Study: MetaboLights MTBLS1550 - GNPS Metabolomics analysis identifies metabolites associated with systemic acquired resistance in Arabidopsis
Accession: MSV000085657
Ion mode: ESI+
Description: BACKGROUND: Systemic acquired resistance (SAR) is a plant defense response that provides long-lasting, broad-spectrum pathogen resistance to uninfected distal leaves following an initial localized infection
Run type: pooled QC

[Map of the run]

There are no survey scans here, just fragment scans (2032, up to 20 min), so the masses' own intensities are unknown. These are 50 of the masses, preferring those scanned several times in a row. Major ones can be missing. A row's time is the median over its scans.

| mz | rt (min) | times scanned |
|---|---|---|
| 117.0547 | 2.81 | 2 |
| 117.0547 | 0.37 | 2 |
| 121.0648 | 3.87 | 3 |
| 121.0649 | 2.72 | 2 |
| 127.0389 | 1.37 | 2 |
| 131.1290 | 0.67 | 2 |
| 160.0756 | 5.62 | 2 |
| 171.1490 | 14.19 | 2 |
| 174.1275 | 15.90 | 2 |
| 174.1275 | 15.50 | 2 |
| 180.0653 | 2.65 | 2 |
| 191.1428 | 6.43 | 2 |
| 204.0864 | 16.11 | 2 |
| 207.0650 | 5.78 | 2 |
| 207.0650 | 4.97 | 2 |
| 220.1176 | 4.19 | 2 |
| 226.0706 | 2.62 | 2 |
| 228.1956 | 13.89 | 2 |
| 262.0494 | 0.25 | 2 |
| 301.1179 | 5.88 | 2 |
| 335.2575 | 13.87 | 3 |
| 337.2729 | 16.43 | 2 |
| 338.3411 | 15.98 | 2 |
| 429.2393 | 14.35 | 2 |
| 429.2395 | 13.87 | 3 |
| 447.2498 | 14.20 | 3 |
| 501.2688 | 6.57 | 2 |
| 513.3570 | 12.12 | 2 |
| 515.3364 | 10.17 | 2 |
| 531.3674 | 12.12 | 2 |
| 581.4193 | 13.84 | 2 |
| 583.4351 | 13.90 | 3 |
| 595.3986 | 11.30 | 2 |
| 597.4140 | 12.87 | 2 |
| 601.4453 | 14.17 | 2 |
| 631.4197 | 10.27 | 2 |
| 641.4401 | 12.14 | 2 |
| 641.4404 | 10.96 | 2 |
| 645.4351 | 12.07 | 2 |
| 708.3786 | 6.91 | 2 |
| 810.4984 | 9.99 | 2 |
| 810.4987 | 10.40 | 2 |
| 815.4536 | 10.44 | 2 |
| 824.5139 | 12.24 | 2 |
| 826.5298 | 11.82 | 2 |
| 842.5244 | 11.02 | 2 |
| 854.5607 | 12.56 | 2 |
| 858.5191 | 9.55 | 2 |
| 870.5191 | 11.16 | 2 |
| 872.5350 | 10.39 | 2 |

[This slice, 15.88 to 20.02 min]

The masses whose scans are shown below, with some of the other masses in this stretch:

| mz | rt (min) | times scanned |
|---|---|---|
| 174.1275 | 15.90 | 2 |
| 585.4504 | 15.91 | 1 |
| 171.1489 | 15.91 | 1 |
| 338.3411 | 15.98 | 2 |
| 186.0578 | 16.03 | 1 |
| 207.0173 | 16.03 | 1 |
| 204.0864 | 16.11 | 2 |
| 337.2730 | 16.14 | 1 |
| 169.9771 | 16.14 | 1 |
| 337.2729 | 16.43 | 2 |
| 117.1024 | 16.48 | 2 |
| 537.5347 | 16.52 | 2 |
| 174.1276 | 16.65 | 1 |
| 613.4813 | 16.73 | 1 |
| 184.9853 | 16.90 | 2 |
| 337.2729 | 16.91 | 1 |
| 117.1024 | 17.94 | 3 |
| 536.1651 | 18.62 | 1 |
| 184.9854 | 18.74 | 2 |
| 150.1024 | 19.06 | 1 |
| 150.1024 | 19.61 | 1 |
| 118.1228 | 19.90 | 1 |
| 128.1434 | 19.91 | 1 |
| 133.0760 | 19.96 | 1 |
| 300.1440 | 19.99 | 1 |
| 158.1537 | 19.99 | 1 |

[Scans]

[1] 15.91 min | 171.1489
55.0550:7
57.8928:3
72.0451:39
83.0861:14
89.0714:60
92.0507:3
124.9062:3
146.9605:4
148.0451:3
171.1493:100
Ion C9H19N2O+, likely [M+H]+ of C9H18N2O; structure open. Confidence 0.89.
Annotated peaks:
  55.0550: C4H7+ loss of C5H12N2O
  72.0451: C3H6NO+ loss of C6H13N
  83.0861: C6H11+ loss of C3H8N2O
  89.0714: C3H9N2O+ loss of C6H10
  171.1493: C9H19N2O+ (precursor)
Structure candidates for C9H18N2O [M+H]+, most likely first:
  3-Cyclohexyl-1,1-dimethylurea, CN(C)C(=O)NC1CCCCC1, p=28%
  other, p=72%

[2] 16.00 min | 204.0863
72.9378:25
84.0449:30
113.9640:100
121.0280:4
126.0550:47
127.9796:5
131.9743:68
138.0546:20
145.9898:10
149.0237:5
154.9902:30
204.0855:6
Composition C8H14NO5+; not identified further. Much of the strong signal is not assigned to this ion.

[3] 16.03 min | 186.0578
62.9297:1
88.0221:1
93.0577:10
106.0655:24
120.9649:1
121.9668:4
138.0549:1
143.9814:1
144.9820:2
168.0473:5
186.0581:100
Ion formula probably C8H12NO2S+. Confidence 0.60.
Annotated peaks:
  93.0577: C6H7N+•
  106.0655: C7H8N+ loss of CH4O2S
  138.0549: C7H8NO2+ loss of CH4S
  168.0473: C8H10NOS+ loss of H2O
  186.0581: C8H12NO2S+ (precursor)

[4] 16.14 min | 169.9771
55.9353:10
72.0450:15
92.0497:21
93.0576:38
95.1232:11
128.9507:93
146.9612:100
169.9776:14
Reads as inorganic or metal-containing ion. Confidence 0.80.

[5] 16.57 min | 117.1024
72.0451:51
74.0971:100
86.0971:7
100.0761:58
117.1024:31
[M+H]+ of C5H12N2O, probably 1,1-diethylurea, CCN(CC)C(N)=O. Confidence 0.75. Class: Organic carbonic acids and derivatives.
Annotated peaks:
  72.0451: C3H6NO+ loss of C2H7N
  74.0971: C4H12N+ loss of HNCO
  100.0761: C5H10NO+ loss of NH3
  117.1024: C5H13N2O+ (precursor)
Structure candidates for C5H12N2O [M+H]+, most likely first:
  1,1-diethylurea, CCN(CC)C(N)=O, p=75%
  other, p=25%

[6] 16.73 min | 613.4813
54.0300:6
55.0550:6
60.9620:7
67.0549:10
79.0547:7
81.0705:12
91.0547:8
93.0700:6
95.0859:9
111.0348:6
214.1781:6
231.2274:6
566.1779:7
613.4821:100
Ion formula probably C39H65O5+. Confidence 0.75.
Annotated peaks:
  55.0550: C4H7+
  67.0549: C5H7+
  79.0547: C6H7+
  81.0705: C6H9+
  91.0547: C7H7+
  93.0700: C7H9+
  95.0859: C7H11+
  613.4821: C39H65O5+ (precursor)

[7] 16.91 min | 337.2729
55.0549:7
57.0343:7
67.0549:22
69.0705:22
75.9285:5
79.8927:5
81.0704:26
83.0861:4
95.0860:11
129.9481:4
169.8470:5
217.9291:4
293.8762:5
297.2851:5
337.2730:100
Tentatively the lipid MG 18:2 (C21H38O4, [M+H-H2O]+). Confidence 0.69.
Annotated peaks:
  55.0549: C4H7+
  57.0343: C3H5O+
  67.0549: C5H7+
  69.0705: C5H9+
  81.0704: C6H9+
  83.0861: C6H11+
  95.0860: C7H11+
  337.2730: C21H37O3+ (precursor)

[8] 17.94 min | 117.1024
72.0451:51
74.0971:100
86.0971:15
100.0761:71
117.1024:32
[M+H]+ of C5H12N2O, probably 1,1-diethylurea, CCN(CC)C(N)=O. Confidence 0.75. Class: Organic carbonic acids and derivatives.
Annotated peaks:
  72.0451: C3H6NO+ loss of C2H7N
  74.0971: C4H12N+ loss of HNCO
  100.0761: C5H10NO+ loss of NH3
  117.1024: C5H13N2O+ (precursor)
Structure candidates for C5H12N2O [M+H]+, most likely first:
  1,1-diethylurea, CCN(CC)C(N)=O, p=75%
  other, p=25%

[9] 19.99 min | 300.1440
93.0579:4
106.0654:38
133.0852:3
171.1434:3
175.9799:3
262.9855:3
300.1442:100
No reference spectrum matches. Candidate ion formulas, none certain: C14H22NO6+, score 0.33. Small ions: 106.0654 C7H8N+.

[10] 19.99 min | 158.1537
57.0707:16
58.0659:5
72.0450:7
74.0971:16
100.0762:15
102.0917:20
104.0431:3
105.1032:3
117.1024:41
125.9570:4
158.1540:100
Ion C9H20NO+, likely [M+H]+ of C9H19NO; structure open. Confidence 0.97.
Annotated peaks:
  57.0707: C4H9+ loss of C5H11NO
  58.0659: C3H8N+ loss of C6H12O
  72.0450: C3H6NO+ loss of C6H14
  74.0971: C4H12N+ loss of C5H8O
  100.0762: C5H10NO+ loss of C4H10
  102.0917: C5H12NO+ loss of C4H8
  158.1540: C9H20NO+ (precursor)
Structure candidates for C9H19NO [M+H]+, most likely first:
  isovaleryl diethylamide, CCN(CC)C(=O)CC(C)C, p=9%
  N,N-diethylpentanamide, CCCCC(=O)N(CC)CC, p=4%
  N-(2-methylpropyl)pentanamide, CCCCC(=O)NCC(C)C, p=3%
  other, p=84%

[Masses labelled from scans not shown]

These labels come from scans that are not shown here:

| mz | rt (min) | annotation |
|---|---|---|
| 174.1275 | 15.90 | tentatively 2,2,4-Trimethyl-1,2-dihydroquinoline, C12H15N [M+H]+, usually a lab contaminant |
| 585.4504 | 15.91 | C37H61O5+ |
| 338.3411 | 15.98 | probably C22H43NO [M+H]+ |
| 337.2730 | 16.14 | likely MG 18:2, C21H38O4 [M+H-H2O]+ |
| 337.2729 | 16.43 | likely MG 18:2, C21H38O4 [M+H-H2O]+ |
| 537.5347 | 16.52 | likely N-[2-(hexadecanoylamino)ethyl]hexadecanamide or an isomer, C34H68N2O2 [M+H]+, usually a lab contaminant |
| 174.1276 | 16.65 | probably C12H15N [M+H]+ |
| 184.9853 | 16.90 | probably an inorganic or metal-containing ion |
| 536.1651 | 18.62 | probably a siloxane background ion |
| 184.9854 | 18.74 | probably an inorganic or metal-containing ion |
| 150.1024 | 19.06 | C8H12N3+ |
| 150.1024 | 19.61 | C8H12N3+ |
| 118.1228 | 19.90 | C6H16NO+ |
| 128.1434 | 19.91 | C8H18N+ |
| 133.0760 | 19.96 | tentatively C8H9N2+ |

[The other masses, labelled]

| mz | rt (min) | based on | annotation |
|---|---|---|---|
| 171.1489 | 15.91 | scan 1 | probably C9H18N2O [M+H]+ |
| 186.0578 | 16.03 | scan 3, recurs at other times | tentatively C8H12NO2S+ (perhaps background, or a peak's tail) |
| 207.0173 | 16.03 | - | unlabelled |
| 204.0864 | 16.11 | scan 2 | probably C8H14NO5+ (the spectrum may be mixed) |
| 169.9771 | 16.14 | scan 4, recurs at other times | probably an inorganic or metal-containing ion (perhaps background, or a peak's tail) |
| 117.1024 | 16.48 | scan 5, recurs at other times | likely 1,1-diethylurea, C5H12N2O [M+H]+, usually a lab contaminant (perhaps background, or a peak's tail) |
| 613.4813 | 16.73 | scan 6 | tentatively C39H65O5+ |
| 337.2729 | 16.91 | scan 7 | tentatively MG 18:2, C21H38O4 [M+H-H2O]+ |
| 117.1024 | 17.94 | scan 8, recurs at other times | likely 1,1-diethylurea, C5H12N2O [M+H]+, usually a lab contaminant (perhaps background, or a peak's tail) |
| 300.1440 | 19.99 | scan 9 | unlabelled |
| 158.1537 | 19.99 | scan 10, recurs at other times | probably C9H19NO [M+H]+ (perhaps background, or a peak's tail) |